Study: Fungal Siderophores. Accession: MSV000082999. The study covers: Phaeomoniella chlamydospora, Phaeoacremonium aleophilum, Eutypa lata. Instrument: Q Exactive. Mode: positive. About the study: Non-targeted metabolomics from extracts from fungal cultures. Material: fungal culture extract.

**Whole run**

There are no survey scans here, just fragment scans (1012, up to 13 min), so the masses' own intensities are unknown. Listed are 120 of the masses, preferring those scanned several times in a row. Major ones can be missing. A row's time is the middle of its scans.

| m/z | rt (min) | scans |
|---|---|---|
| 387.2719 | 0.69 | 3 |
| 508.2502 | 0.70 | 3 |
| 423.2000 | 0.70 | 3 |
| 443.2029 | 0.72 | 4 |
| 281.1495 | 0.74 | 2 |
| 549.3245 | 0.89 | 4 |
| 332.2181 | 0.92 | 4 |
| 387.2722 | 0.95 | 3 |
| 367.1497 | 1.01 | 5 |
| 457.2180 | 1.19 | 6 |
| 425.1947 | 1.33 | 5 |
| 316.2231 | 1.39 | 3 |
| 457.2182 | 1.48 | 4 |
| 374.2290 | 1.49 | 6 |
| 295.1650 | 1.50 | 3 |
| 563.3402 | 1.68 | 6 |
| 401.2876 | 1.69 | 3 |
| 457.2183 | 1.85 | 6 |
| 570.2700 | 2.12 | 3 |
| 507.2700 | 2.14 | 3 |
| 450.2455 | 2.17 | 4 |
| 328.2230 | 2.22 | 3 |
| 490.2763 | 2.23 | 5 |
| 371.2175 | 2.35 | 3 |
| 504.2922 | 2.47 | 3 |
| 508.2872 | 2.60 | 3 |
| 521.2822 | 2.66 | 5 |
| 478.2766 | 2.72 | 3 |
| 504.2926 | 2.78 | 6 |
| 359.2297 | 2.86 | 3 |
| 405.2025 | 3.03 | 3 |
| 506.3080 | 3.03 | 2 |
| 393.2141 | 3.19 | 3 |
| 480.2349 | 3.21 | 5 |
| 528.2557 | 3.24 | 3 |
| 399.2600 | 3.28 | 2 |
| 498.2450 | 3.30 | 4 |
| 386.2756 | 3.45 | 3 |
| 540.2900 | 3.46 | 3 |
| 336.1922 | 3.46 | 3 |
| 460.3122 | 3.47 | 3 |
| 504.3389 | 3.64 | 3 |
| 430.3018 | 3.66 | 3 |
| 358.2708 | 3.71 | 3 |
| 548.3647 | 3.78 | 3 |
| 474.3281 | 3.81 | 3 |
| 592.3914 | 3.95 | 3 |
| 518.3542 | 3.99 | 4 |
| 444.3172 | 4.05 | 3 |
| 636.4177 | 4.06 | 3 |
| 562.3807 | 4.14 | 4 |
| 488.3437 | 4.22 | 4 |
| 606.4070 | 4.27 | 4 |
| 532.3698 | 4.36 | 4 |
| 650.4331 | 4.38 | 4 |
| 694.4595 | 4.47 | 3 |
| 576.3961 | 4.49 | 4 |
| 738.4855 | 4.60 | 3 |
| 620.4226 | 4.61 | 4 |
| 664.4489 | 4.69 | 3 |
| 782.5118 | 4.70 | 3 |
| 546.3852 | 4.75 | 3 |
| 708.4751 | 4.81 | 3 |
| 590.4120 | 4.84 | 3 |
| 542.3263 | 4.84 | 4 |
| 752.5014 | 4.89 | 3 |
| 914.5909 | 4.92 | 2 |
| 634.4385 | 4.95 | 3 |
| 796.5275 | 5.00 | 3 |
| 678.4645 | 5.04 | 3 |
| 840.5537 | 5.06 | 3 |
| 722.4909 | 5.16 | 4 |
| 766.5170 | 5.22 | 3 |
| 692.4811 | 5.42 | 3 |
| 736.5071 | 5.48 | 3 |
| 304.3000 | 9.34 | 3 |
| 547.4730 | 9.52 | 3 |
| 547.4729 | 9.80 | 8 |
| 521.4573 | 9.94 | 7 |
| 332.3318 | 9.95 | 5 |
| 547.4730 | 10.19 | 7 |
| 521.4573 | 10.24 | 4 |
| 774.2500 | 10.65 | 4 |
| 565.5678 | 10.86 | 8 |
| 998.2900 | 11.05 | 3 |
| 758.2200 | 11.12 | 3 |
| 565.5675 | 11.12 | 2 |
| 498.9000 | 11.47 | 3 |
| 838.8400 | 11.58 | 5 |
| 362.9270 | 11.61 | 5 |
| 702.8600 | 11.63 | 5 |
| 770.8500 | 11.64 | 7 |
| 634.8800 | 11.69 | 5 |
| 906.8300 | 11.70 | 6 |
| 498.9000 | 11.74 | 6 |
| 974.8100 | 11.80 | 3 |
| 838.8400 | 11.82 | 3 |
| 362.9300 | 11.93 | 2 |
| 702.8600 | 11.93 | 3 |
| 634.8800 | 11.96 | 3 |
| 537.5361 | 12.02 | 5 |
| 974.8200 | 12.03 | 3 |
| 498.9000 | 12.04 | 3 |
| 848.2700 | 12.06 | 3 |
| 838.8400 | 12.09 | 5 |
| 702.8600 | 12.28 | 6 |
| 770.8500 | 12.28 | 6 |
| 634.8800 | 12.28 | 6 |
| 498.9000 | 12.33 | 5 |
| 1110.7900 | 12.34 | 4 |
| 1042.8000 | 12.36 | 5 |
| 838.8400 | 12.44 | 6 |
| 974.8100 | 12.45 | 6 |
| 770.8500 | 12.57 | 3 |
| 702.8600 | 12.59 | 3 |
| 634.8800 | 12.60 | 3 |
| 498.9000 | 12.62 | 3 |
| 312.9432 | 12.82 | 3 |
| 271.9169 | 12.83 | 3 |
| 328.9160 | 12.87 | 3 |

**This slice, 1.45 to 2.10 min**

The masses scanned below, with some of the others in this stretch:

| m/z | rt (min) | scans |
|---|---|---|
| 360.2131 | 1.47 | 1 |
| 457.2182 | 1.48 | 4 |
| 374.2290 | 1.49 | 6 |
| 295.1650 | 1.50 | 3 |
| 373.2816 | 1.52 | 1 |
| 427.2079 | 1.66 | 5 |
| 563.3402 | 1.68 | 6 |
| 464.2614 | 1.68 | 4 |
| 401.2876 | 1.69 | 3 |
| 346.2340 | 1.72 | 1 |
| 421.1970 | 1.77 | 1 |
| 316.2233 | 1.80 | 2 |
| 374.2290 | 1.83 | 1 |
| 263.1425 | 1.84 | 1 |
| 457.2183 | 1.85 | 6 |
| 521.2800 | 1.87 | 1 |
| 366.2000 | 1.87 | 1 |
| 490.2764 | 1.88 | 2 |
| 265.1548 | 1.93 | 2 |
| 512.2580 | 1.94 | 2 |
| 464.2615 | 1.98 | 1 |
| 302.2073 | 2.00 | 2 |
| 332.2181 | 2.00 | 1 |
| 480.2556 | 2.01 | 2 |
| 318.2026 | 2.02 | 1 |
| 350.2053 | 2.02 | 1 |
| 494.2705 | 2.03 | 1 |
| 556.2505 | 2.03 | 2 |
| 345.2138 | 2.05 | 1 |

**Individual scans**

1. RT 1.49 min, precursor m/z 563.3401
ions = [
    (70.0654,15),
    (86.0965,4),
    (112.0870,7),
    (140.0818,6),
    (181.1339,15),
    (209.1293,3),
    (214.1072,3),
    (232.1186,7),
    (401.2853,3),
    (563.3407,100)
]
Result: Likely formula C24H46N6O9 ([M+H]+, ion C24H47N6O9+). (p = 0.82).
Peak assignments: 563.3407: C24H47N6O9+ (precursor); 232.1186: C10H18NO5+; 214.1072: C10H16NO4+; 209.1293: C11H17N2O2+; 181.1339: C10H17N2O+; 140.0818: C6H10N3O+; 112.0870: C5H10N3+; 86.0965: C5H12N+; 70.0654: C4H8N+

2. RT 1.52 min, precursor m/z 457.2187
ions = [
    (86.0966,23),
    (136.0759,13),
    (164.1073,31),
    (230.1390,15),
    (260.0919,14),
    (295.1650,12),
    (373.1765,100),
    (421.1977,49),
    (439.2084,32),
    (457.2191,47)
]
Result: Likely formula C21H32N2O9 ([M+H]+, ion C21H33N2O9+). (p = 0.81). Class: Carboxylic acids and derivatives.
Peak assignments: 457.2191: C21H33N2O9+ (precursor); 439.2084: C21H31N2O8+; 421.1977: C21H29N2O7+; 373.1765: C20H25N2O5+; 295.1650: C15H23N2O4+; 230.1390: C11H20NO4+; 164.1073: C10H14NO+; 136.0759: C8H10NO+; 86.0966: C5H12N+

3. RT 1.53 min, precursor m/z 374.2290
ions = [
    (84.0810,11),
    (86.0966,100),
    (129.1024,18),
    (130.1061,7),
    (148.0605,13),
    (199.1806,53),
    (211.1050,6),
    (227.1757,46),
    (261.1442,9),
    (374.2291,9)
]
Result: Tentatively Ile-Ile-Glu, CCC(C)C(N)C(=O)NC(C(=O)NC(CCC(=O)O)C(=O)O)C(C)CC or a related isomer (C17H31N3O6, [M+H]+). (p = 0.51).
Structure candidates for C17H31N3O6 [M+H]+, most likely first: Ile-Ile-Glu, CCC(C)C(N)C(=O)NC(C(=O)NC(CCC(=O)O)C(=O)O)C(C)CC (16%); Leu-Leu-Glu, CC(C)CC(N)C(=O)NC(CC(C)C)C(=O)NC(CCC(=O)O)C(=O)O (10%); Ile-Leu-Glu, CCC(C)C(N)C(=O)NC(CC(C)C)C(=O)NC(CCC(=O)O)C(=O)O (7%); Leu-Ile-Glu, CCC(C)C(NC(=O)C(N)CC(C)C)C(=O)NC(CCC(=O)O)C(=O)O (5%); something else (62%)
Peak assignments: 374.2291: C17H32N3O6+ (precursor); 261.1442: C11H21N2O5+; 227.1757: C12H23N2O2+; 199.1806: C11H23N2O+; 148.0605: C5H10NO4+; 129.1024: C6H13N2O+; 86.0966: C5H12N+; 84.0810: C5H10N+

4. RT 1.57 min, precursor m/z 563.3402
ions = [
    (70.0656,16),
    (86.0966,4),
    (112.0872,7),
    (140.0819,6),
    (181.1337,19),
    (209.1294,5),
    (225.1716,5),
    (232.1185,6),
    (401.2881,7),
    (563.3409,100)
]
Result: Likely formula C24H46N6O9 ([M+H]+, ion C24H47N6O9+). (p = 0.82).
Peak assignments: 563.3409: C24H47N6O9+ (precursor); 401.2881: C18H37N6O4+; 232.1185: C10H18NO5+; 225.1716: C11H21N4O+; 209.1294: C11H17N2O2+; 181.1337: C10H17N2O+; 140.0819: C6H10N3O+; 112.0872: C5H10N3+; 86.0966: C5H12N+; 70.0656: C4H8N+

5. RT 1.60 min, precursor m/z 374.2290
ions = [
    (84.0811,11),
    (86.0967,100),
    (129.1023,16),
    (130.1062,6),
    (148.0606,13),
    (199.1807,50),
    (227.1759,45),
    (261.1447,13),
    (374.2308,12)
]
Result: Tentatively Ile-Ile-Glu, CCC(C)C(N)C(=O)NC(C(=O)NC(CCC(=O)O)C(=O)O)C(C)CC or a related isomer (C17H31N3O6, [M+H]+). (p = 0.51).
Structure candidates for C17H31N3O6 [M+H]+, most likely first: Ile-Ile-Glu, CCC(C)C(N)C(=O)NC(C(=O)NC(CCC(=O)O)C(=O)O)C(C)CC (17%); Leu-Leu-Glu, CC(C)CC(N)C(=O)NC(CC(C)C)C(=O)NC(CCC(=O)O)C(=O)O (10%); Ile-Leu-Glu, CCC(C)C(N)C(=O)NC(CC(C)C)C(=O)NC(CCC(=O)O)C(=O)O (7%); Leu-Ile-Glu, CCC(C)C(NC(=O)C(N)CC(C)C)C(=O)NC(CCC(=O)O)C(=O)O (5%); something else (61%)
Peak assignments: 374.2308: C17H32N3O6+ (precursor); 261.1447: C11H21N2O5+; 227.1759: C12H23N2O2+; 199.1807: C11H23N2O+; 148.0606: C5H10NO4+; 129.1023: C6H13N2O+; 86.0967: C5H12N+; 84.0811: C5H10N+

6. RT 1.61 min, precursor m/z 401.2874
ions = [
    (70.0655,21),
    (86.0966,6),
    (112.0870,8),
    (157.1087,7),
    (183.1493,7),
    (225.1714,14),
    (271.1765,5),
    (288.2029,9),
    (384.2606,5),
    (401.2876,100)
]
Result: Ion formula C18H37N6O4+; adduct and structure open. (p = 1.00).
Peak assignments: 401.2876: C18H37N6O4+ (precursor); 384.2606: C18H34N5O4+; 288.2029: C12H26N5O3+; 271.1765: C12H23N4O3+; 225.1714: C11H21N4O+; 183.1493: C10H19N2O+; 157.1087: C6H13N4O+; 112.0870: C5H10N3+; 86.0966: C5H12N+; 70.0655: C4H8N+

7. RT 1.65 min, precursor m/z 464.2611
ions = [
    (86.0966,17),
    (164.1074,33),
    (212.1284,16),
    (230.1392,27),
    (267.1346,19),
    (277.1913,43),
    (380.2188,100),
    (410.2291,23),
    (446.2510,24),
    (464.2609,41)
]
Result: Likely formula C20H37N3O9 ([M+H]+, ion C20H38N3O9+). (p = 0.98).
Structure candidates for C20H37N3O9 [M+H]+, most likely first: CC(C)CC(NCC(=O)C(O)C(O)C(O)CO)C(=O)NC(CC(C)C)C(=O)NCC(=O)O (in silico) (11%); something else (89%)
Peak assignments: 464.2609: C20H38N3O9+ (precursor); 446.2510: C20H36N3O8+; 410.2291: C20H32N3O6+; 380.2188: C19H30N3O5+; 230.1392: C11H20NO4+; 212.1284: C11H18NO3+; 164.1074: C10H14NO+; 86.0966: C5H12N+

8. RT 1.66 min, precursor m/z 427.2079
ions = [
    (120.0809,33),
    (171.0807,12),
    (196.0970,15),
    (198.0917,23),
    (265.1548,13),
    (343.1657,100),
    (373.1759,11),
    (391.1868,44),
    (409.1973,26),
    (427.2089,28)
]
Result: Likely formula C20H30N2O8 ([M+H]+, ion C20H31N2O8+). (p = 0.99). Class: Carboxylic acids and derivatives.
Structure candidates for C20H30N2O8 [M+H]+, most likely first: CC(C)C(NC(=O)C(Cc1ccccc1)NCC(=O)C(O)C(O)C(O)CO)C(=O)O (in silico) (13%); something else (87%)
Peak assignments: 427.2089: C20H31N2O8+ (precursor); 409.1973: C20H29N2O7+; 391.1868: C20H27N2O6+; 373.1759: C20H25N2O5+; 343.1657: C19H23N2O4+; 265.1548: C14H21N2O3+; 198.0917: C13H12NO+; 196.0970: C10H14NO3+; 171.0807: C12H11O+; 120.0809: C8H10N+

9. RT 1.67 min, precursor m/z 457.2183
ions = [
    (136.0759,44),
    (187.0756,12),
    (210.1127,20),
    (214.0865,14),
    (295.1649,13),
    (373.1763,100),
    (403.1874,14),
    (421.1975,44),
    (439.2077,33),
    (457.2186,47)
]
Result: Likely formula C21H32N2O9 ([M+H]+, ion C21H33N2O9+). (p = 0.93). Class: Carboxylic acids and derivatives.
Peak assignments: 457.2186: C21H33N2O9+ (precursor); 439.2077: C21H31N2O8+; 421.1975: C21H29N2O7+; 403.1874: C21H27N2O6+; 373.1763: C20H25N2O5+; 295.1649: C15H23N2O4+; 214.0865: C13H12NO2+; 210.1127: C11H16NO3+; 187.0756: C12H11O2+; 136.0759: C8H10NO+

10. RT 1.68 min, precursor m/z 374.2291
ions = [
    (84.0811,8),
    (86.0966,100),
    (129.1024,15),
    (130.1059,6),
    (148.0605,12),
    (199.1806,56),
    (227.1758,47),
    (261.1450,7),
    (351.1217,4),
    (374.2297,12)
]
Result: Tentatively Ile-Ile-Glu, CCC(C)C(N)C(=O)NC(C(=O)NC(CCC(=O)O)C(=O)O)C(C)CC or a related isomer (C17H31N3O6, [M+H]+). (p = 0.51).
Structure candidates for C17H31N3O6 [M+H]+, most likely first: Ile-Ile-Glu, CCC(C)C(N)C(=O)NC(C(=O)NC(CCC(=O)O)C(=O)O)C(C)CC (16%); Leu-Leu-Glu, CC(C)CC(N)C(=O)NC(CC(C)C)C(=O)NC(CCC(=O)O)C(=O)O (10%); Ile-Leu-Glu, CCC(C)C(N)C(=O)NC(CC(C)C)C(=O)NC(CCC(=O)O)C(=O)O (7%); Leu-Ile-Glu, CCC(C)C(NC(=O)C(N)CC(C)C)C(=O)NC(CCC(=O)O)C(=O)O (5%); something else (62%)
Peak assignments: 374.2297: C17H32N3O6+ (precursor); 261.1450: C11H21N2O5+; 227.1758: C12H23N2O2+; 199.1806: C11H23N2O+; 148.0605: C5H10NO4+; 129.1024: C6H13N2O+; 86.0966: C5H12N+; 84.0811: C5H10N+

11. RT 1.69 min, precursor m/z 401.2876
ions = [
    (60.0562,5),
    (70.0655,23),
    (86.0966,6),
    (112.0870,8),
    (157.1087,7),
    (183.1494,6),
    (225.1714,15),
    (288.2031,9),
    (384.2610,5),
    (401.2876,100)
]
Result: Ion formula C18H37N6O4+; adduct and structure open. (p = 1.00). Class: Polypeptides.
Peak assignments: 401.2876: C18H37N6O4+ (precursor); 384.2610: C18H34N5O4+; 288.2031: C12H26N5O3+; 225.1714: C11H21N4O+; 183.1494: C10H19N2O+; 157.1087: C6H13N4O+; 112.0870: C5H10N3+; 86.0966: C5H12N+; 70.0655: C4H8N+

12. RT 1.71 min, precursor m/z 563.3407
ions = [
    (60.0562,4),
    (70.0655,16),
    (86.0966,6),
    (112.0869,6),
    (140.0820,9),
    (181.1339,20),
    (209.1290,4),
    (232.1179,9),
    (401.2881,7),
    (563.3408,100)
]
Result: Likely formula C24H46N6O9 ([M+H]+, ion C24H47N6O9+). (p = 0.83).
Peak assignments: 563.3408: C24H47N6O9+ (precursor); 401.2881: C18H37N6O4+; 232.1179: C10H18NO5+; 209.1290: C11H17N2O2+; 181.1339: C10H17N2O+; 140.0820: C6H10N3O+; 112.0869: C5H10N3+; 86.0966: C5H12N+; 70.0655: C4H8N+

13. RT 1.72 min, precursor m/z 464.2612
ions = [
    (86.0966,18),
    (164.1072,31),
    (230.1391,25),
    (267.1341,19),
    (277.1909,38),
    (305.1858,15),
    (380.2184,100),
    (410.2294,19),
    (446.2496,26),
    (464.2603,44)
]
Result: Likely formula C20H37N3O9 ([M+H]+, ion C20H38N3O9+). (p = 0.98).
Structure candidates for C20H37N3O9 [M+H]+, most likely first: CC(C)CC(NCC(=O)C(O)C(O)C(O)CO)C(=O)NC(CC(C)C)C(=O)NCC(=O)O (in silico) (11%); something else (89%)
Peak assignments: 464.2603: C20H38N3O9+ (precursor); 446.2496: C20H36N3O8+; 410.2294: C20H32N3O6+; 380.2184: C19H30N3O5+; 305.1858: C17H25N2O3+; 230.1391: C11H20NO4+; 164.1072: C10H14NO+; 86.0966: C5H12N+

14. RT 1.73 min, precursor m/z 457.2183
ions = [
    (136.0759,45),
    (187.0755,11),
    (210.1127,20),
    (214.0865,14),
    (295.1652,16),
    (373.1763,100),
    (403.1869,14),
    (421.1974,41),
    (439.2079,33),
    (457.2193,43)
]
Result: Likely formula C21H32N2O9 ([M+H]+, ion C21H33N2O9+). (p = 0.93). Class: Carboxylic acids and derivatives.
Peak assignments: 457.2193: C21H33N2O9+ (precursor); 439.2079: C21H31N2O8+; 421.1974: C21H29N2O7+; 403.1869: C21H27N2O6+; 373.1763: C20H25N2O5+; 295.1652: C15H23N2O4+; 214.0865: C13H12NO2+; 210.1127: C11H16NO3+; 187.0755: C12H11O2+; 136.0759: C8H10NO+

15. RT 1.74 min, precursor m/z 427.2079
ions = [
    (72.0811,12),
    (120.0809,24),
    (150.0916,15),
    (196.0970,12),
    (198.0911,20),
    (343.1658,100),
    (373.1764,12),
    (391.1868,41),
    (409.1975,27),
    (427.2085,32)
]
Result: Likely formula C20H30N2O8 ([M+H]+, ion C20H31N2O8+). (p = 0.99). Class: Carboxylic acids and derivatives.
Structure candidates for C20H30N2O8 [M+H]+, most likely first: CC(C)C(NC(=O)C(Cc1ccccc1)NCC(=O)C(O)C(O)C(O)CO)C(=O)O (in silico) (13%); something else (87%)
Peak assignments: 427.2085: C20H31N2O8+ (precursor); 409.1975: C20H29N2O7+; 391.1868: C20H27N2O6+; 373.1764: C20H25N2O5+; 343.1658: C19H23N2O4+; 198.0911: C13H12NO+; 196.0970: C10H14NO3+; 150.0916: C9H12NO+; 120.0809: C8H10N+; 72.0811: C4H10N+

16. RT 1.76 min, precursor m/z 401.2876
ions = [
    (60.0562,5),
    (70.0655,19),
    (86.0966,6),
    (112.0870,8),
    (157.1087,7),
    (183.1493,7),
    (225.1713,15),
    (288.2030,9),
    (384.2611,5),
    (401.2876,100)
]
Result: Ion formula C18H37N6O4+; adduct and structure open. (p = 1.00).
Peak assignments: 401.2876: C18H37N6O4+ (precursor); 384.2611: C18H34N5O4+; 288.2030: C12H26N5O3+; 225.1713: C11H21N4O+; 183.1493: C10H19N2O+; 157.1087: C6H13N4O+; 112.0870: C5H10N3+; 86.0966: C5H12N+; 70.0655: C4H8N+

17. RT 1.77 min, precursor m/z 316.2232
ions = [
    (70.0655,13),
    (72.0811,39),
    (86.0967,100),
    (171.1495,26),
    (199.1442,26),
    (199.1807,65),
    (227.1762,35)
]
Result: Likely formula C15H29N3O4 ([M+H]+, ion C15H30N3O4+). (p = 0.98).
Peak assignments: 227.1762: C12H23N2O2+; 199.1807: C11H23N2O+; 199.1442: C10H19N2O2+; 171.1495: C9H19N2O+; 86.0967: C5H12N+; 72.0811: C4H10N+; 70.0655: C4H8N+

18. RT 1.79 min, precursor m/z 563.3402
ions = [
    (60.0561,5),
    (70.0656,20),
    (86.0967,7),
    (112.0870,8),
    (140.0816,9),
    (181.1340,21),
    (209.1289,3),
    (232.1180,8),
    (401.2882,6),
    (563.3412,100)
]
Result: Likely formula C24H46N6O9 ([M+H]+, ion C24H47N6O9+). (p = 0.83).
Peak assignments: 563.3412: C24H47N6O9+ (precursor); 401.2882: C18H37N6O4+; 232.1180: C10H18NO5+; 209.1289: C11H17N2O2+; 181.1340: C10H17N2O+; 140.0816: C6H10N3O+; 112.0870: C5H10N3+; 86.0967: C5H12N+; 70.0656: C4H8N+

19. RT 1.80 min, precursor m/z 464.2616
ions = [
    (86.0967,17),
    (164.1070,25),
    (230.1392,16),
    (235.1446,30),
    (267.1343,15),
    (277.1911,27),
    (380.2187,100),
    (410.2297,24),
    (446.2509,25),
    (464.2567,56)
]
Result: Precursor loses H2O to 446.2509, 3 H2O to 410.2297. By mass alone: 164.1070 C10H14NO+, 86.0967 C5H12N+.

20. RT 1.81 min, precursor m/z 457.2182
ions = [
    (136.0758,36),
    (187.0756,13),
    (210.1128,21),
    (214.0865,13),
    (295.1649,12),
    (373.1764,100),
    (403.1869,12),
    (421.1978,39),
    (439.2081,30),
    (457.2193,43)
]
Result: Likely formula C21H32N2O9 ([M+H]+, ion C21H33N2O9+). (p = 0.93). Class: Carboxylic acids and derivatives.
Peak assignments: 457.2193: C21H33N2O9+ (precursor); 439.2081: C21H31N2O8+; 421.1978: C21H29N2O7+; 403.1869: C21H27N2O6+; 373.1764: C20H25N2O5+; 295.1649: C15H23N2O4+; 214.0865: C13H12NO2+; 210.1128: C11H16NO3+; 187.0756: C12H11O2+; 136.0758: C8H10NO+

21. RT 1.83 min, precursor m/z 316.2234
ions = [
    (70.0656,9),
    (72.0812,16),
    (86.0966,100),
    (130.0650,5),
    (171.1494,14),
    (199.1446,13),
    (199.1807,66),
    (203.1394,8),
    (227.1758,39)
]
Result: Likely formula C15H29N3O4 ([M+H]+, ion C15H30N3O4+). (p = 0.96).
Peak assignments: 227.1758: C12H23N2O2+; 203.1394: C9H19N2O3+; 199.1807: C11H23N2O+; 199.1446: C10H19N2O2+; 171.1494: C9H19N2O+; 130.0650: C9H8N+; 86.0966: C5H12N+; 72.0812: C4H10N+; 70.0656: C4H8N+

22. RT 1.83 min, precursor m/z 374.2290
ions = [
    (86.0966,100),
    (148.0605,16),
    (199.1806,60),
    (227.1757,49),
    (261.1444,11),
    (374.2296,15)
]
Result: Likely formula C17H31N3O6 ([M+H]+, ion C17H32N3O6+). (p = 1.00).
Structure candidates for C17H31N3O6 [M+H]+, most likely first: Ile-Ile-Glu, CCC(C)C(N)C(=O)NC(C(=O)NC(CCC(=O)O)C(=O)O)C(C)CC (6%); Leu-Leu-Glu, CC(C)CC(N)C(=O)NC(CC(C)C)C(=O)NC(CCC(=O)O)C(=O)O (6%); Ile-Leu-Glu, CCC(C)C(N)C(=O)NC(CC(C)C)C(=O)NC(CCC(=O)O)C(=O)O (5%); something else (83%)
Peak assignments: 374.2296: C17H32N3O6+ (precursor); 261.1444: C11H21N2O5+; 227.1757: C12H23N2O2+; 199.1806: C11H23N2O+; 148.0605: C5H10NO4+; 86.0966: C5H12N+

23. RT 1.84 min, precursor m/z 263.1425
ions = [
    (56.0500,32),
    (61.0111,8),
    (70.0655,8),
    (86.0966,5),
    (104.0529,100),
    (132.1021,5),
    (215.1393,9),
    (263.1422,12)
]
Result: Likely formula C11H22N2O3S ([M+H]+, ion C11H23N2O3S+). (p = 1.00). Class: Carboxylic acids and derivatives.
Structure candidates for C11H22N2O3S [M+H]+, most likely first: methionylisoleucine, CCC(C)C(NC(=O)C(N)CCSC)C(=O)O (42%); Met-Leu, CSCCC(N)C(=O)NC(CC(C)C)C(=O)O (17%); something else (41%)
Peak assignments: 263.1422: C11H23N2O3S+ (precursor); 215.1393: C10H19N2O3+; 132.1021: C6H14NO2+; 104.0529: C4H10NS+; 86.0966: C5H12N+; 70.0655: C4H8N+; 61.0111: C2H5S+; 56.0500: C3H6N+

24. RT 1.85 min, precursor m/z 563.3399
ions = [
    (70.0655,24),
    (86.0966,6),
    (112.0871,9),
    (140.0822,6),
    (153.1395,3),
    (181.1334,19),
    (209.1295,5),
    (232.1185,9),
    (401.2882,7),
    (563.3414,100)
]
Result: Likely formula C24H46N6O9 ([M+H]+, ion C24H47N6O9+). (p = 0.82).
Peak assignments: 563.3414: C24H47N6O9+ (precursor); 401.2882: C18H37N6O4+; 232.1185: C10H18NO5+; 209.1295: C11H17N2O2+; 181.1334: C10H17N2O+; 153.1395: C9H17N2+; 140.0822: C6H10N3O+; 112.0871: C5H10N3+; 86.0966: C5H12N+; 70.0655: C4H8N+

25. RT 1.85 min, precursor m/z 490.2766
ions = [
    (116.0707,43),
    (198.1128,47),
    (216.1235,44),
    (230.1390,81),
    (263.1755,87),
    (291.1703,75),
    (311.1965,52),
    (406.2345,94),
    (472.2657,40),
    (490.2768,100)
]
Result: Likely formula C22H39N3O9 ([M+H]+, ion C22H40N3O9+). (p = 0.92). Class: Carboxylic acids and derivatives.
Peak assignments: 490.2768: C22H40N3O9+ (precursor); 472.2657: C22H38N3O8+; 406.2345: C21H32N3O5+; 311.1965: C16H27N2O4+; 263.1755: C15H23N2O2+; 230.1390: C11H20NO4+; 216.1235: C10H18NO4+; 198.1128: C10H16NO3+; 116.0707: C5H10NO2+

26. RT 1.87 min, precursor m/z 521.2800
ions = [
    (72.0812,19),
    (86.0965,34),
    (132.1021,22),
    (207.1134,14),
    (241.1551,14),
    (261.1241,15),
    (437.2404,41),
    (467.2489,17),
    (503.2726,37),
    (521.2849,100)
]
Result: Precursor loses 3 H2O to 467.2489. By mass alone: 132.1021 C6H14NO2+, 86.0965 C5H12N+, 72.0812 C4H10N+.

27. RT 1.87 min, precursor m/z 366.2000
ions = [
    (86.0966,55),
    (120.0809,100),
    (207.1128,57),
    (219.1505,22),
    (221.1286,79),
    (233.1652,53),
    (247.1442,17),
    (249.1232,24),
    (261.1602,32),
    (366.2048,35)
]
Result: By mass alone: 120.0809 C8H10N+, 86.0966 C5H12N+.

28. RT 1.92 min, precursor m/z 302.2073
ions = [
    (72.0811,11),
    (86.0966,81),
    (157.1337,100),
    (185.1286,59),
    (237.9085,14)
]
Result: Tentatively Ala-Ile-Val, CCC(C)C(NC(=O)C(C)N)C(=O)NC(C(=O)O)C(C)C or a related isomer (C14H27N3O4, [M+H]+). (p = 0.58).
Peak assignments: 185.1286: C9H17N2O2+; 157.1337: C8H17N2O+; 86.0966: C5H12N+; 72.0811: C4H10N+

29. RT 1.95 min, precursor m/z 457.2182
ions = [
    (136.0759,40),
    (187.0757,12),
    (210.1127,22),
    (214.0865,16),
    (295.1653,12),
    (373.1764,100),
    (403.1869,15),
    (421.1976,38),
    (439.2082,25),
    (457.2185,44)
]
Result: Likely formula C21H32N2O9 ([M+H]+, ion C21H33N2O9+). (p = 0.93). Class: Carboxylic acids and derivatives.
Peak assignments: 457.2185: C21H33N2O9+ (precursor); 439.2082: C21H31N2O8+; 421.1976: C21H29N2O7+; 403.1869: C21H27N2O6+; 373.1764: C20H25N2O5+; 295.1653: C15H23N2O4+; 214.0865: C13H12NO2+; 210.1127: C11H16NO3+; 187.0757: C12H11O2+; 136.0759: C8H10NO+

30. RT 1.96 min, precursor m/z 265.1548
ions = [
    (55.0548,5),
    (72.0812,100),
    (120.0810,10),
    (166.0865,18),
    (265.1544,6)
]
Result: [M+H]+ of C14H20N2O3; probably Valylphenylalanine, CC(C)C(N)C(=O)NC(Cc1ccccc1)C(=O)O or a near isomer. (p = 0.77). Class: Carboxylic acids and derivatives.
Peak assignments: 265.1544: C14H21N2O3+ (precursor); 166.0865: C9H12NO2+; 120.0810: C8H10N+; 72.0812: C4H10N+; 55.0548: C4H7+

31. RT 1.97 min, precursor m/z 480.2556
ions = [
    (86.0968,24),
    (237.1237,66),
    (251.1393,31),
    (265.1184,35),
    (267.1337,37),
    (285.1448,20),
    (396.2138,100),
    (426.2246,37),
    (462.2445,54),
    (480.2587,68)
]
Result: Precursor loses H2O to 462.2445, 3 H2O to 426.2246. By mass alone: 86.0968 C5H12N+.

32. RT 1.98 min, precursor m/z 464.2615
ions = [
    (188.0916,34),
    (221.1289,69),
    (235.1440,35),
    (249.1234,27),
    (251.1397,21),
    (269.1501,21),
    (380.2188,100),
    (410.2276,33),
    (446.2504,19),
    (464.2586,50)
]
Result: Likely formula C20H37N3O9 ([M+H]+, ion C20H38N3O9+). A better scan would help confirm this. (p = 0.79).
Peak assignments: 464.2586: C20H38N3O9+ (precursor); 446.2504: C20H36N3O8+; 380.2188: C19H30N3O5+; 269.1501: C13H21N2O4+; 251.1397: C13H19N2O3+; 249.1234: C13H17N2O3+; 235.1440: C13H19N2O2+; 221.1289: C12H17N2O2+; 188.0916: C8H14NO4+

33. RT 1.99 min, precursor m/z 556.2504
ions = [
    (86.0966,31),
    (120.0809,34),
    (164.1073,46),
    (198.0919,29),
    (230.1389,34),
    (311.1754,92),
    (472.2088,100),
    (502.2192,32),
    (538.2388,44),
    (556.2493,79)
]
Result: Precursor loses H2O to 538.2388, 3 H2O to 502.2192. By mass alone: 164.1073 C10H14NO+, 120.0809 C8H10N+, 86.0966 C5H12N+.

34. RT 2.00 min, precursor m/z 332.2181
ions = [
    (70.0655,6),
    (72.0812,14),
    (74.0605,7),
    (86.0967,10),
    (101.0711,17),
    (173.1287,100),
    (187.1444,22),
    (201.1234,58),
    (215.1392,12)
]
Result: Likely formula C15H29N3O5 ([M+H]+, ion C15H30N3O5+). (p = 0.98).
Structure candidates for C15H29N3O5 [M+H]+, most likely first: Thr-Val-Leu, CC(C)CC(NC(=O)C(NC(=O)C(N)C(C)O)C(C)C)C(=O)O (20%); Thr-Val-Ile, CCC(C)C(NC(=O)C(NC(=O)C(N)C(C)O)C(C)C)C(=O)O (14%); something else (66%)
Peak assignments: 215.1392: C10H19N2O3+; 201.1234: C9H17N2O3+; 187.1444: C9H19N2O2+; 173.1287: C8H17N2O2+; 101.0711: C4H9N2O+; 86.0967: C5H12N+; 74.0605: C3H8NO+; 72.0812: C4H10N+; 70.0655: C4H8N+

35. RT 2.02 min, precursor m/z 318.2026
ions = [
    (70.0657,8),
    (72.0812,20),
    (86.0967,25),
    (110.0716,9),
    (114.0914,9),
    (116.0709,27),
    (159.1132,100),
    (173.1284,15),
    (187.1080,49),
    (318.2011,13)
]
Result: Likely formula C14H27N3O5 ([M+H]+, ion C14H28N3O5+). (p = 0.97). Class: Carboxylic acids and derivatives.
Structure candidates for C14H27N3O5 [M+H]+, most likely first: Ser-Val-Ile, CCC(C)C(NC(=O)C(NC(=O)C(N)CO)C(C)C)C(=O)O (20%); Ser-Val-Leu, CC(C)CC(NC(=O)C(NC(=O)C(N)CO)C(C)C)C(=O)O (15%); Ser-Leu-Val, CC(C)CC(NC(=O)C(N)CO)C(=O)NC(C(=O)O)C(C)C (7%); something else (58%)
Peak assignments: 318.2011: C14H28N3O5+ (precursor); 187.1080: C8H15N2O3+; 173.1284: C8H17N2O2+; 159.1132: C7H15N2O2+; 116.0709: C5H10NO2+; 114.0914: C6H12NO+; 110.0716: C5H8N3+; 86.0967: C5H12N+; 72.0812: C4H10N+; 70.0657: C4H8N+

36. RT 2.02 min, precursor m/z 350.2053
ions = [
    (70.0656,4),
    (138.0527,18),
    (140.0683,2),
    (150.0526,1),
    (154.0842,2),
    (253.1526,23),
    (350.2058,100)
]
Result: Likely formula C16H29N3O4 ([M+Na]+, ion C16H29N3NaO4+). (p = 0.98). Class: Carboxylic acids and derivatives.
Structure candidates for C16H29N3O4 [M+Na]+, most likely first: Val-Leu-Pro, CC(C)CC(NC(=O)C(N)C(C)C)C(=O)N1CCCC1C(=O)O (22%); Val-Ile-Pro, CCC(C)C(NC(=O)C(N)C(C)C)C(=O)N1CCCC1C(=O)O (14%); something else (64%)
Peak assignments: 350.2058: C16H29N3NaO4+ (precursor); 253.1526: C11H22N2NaO3+; 154.0842: C6H13NNaO2+; 150.0526: C6H9NNaO2+; 140.0683: C5H11NNaO2+; 138.0527: C5H9NNaO2+; 70.0656: C4H8N+

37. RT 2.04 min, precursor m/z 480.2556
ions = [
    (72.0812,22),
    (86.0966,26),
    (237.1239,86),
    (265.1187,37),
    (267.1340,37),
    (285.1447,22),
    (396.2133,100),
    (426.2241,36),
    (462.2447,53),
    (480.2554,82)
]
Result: Precursor loses H2O to 462.2447, 3 H2O to 426.2241. By mass alone: 86.0966 C5H12N+, 72.0812 C4H10N+.

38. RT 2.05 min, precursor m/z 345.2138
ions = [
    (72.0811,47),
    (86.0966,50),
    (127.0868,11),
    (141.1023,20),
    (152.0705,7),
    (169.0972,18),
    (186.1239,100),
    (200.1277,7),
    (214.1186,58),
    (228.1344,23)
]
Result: Likely formula C15H28N4O5 ([M+H]+, ion C15H29N4O5+). (p = 0.97).
Structure candidates for C15H28N4O5 [M+H]+, most likely first: Asn-Val-Ile, CCC(C)C(NC(=O)C(NC(=O)C(N)CC(N)=O)C(C)C)C(=O)O (11%); Asn-Val-Leu, CC(C)CC(NC(=O)C(NC(=O)C(N)CC(N)=O)C(C)C)C(=O)O (5%); something else (84%)
Peak assignments: 228.1344: C10H18N3O3+; 214.1186: C9H16N3O3+; 200.1277: C10H18NO3+; 186.1239: C8H16N3O2+; 169.0972: C8H13N2O2+; 152.0705: C8H10NO2+; 141.1023: C7H13N2O+; 127.0868: C6H11N2O+; 86.0966: C5H12N+; 72.0811: C4H10N+

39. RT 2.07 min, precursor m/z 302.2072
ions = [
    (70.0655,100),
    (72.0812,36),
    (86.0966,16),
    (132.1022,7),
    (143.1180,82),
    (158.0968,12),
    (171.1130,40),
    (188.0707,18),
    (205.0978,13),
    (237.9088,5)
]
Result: Likely formula C14H27N3O4 ([M+H]+, ion C14H28N3O4+). (p = 0.93).
Structure candidates for C14H27N3O4 [M+H]+, most likely first: Ala-Val-Ile, CCC(C)C(NC(=O)C(NC(=O)C(C)N)C(C)C)C(=O)O (17%); Ala-Val-Leu, CC(C)CC(NC(=O)C(NC(=O)C(C)N)C(C)C)C(=O)O (12%); something else (71%)
Peak assignments: 171.1130: C8H15N2O2+; 158.0968: C11H12N+; 143.1180: C7H15N2O+; 132.1022: C6H14NO2+; 86.0966: C5H12N+; 72.0812: C4H10N+; 70.0655: C4H8N+

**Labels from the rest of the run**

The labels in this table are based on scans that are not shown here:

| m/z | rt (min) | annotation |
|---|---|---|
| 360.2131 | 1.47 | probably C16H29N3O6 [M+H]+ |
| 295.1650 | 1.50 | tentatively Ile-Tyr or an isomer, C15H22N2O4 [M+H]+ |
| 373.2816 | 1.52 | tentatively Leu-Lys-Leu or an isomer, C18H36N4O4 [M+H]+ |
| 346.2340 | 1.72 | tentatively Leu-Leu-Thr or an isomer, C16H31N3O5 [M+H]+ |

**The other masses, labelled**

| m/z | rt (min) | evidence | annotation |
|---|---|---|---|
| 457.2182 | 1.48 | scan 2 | probably C21H32N2O9 [M+H]+ |
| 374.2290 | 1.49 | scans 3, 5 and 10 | tentatively Ile-Ile-Glu or an isomer, C17H31N3O6 [M+H]+ |
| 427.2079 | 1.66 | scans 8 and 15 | probably C20H30N2O8 [M+H]+ |
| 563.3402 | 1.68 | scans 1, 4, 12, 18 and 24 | probably C24H46N6O9 [M+H]+ |
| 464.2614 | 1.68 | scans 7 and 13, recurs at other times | probably C20H37N3O9 [M+H]+ (perhaps background, or a peak's tail) |
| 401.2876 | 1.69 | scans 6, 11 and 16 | C18H37N6O4+ |
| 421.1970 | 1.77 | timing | probably [M+H-2H2O]+ of the molecule that gives 457.2183 (C21H32N2O9) |
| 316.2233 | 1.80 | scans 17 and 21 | probably C15H29N3O4 [M+H]+ |
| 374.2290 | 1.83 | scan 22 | probably C17H31N3O6 [M+H]+ |
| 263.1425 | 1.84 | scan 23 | probably C11H22N2O3S [M+H]+ |
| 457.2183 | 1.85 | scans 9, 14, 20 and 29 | probably C21H32N2O9 [M+H]+ |
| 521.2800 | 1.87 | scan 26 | unassigned |
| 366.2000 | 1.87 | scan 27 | unassigned |
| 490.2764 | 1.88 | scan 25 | probably C22H39N3O9 [M+H]+ |
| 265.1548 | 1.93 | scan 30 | likely Valylphenylalanine or an isomer, C14H20N2O3 [M+H]+ |
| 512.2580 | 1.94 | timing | probably [M+Na]+ of the molecule that gives 490.2764 (C22H39N3O9) |
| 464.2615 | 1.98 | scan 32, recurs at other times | probably C20H37N3O9 [M+H]+ (perhaps background, or a peak's tail) |
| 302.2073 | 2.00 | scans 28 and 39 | tentatively Ala-Ile-Val or an isomer, C14H27N3O4 [M+H]+ |
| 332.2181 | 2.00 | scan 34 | probably C15H29N3O5 [M+H]+ |
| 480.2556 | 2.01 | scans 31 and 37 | unassigned |
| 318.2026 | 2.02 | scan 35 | probably C14H27N3O5 [M+H]+ |
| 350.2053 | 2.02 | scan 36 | probably C16H29N3O4 [M+Na]+ |
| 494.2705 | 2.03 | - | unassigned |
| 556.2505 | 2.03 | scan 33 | unassigned |
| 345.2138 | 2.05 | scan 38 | probably C15H28N4O5 [M+H]+ |

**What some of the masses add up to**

- At 1.85 min, 2 masses probably come from one molecule, C21H32N2O9: 457.2183 [M+H]+ and 421.1970 [M+H-2H2O]+.
- At 1.88 min, 2 masses probably come from one molecule, C22H39N3O9: 490.2764 [M+H]+ and 512.2580 [M+Na]+.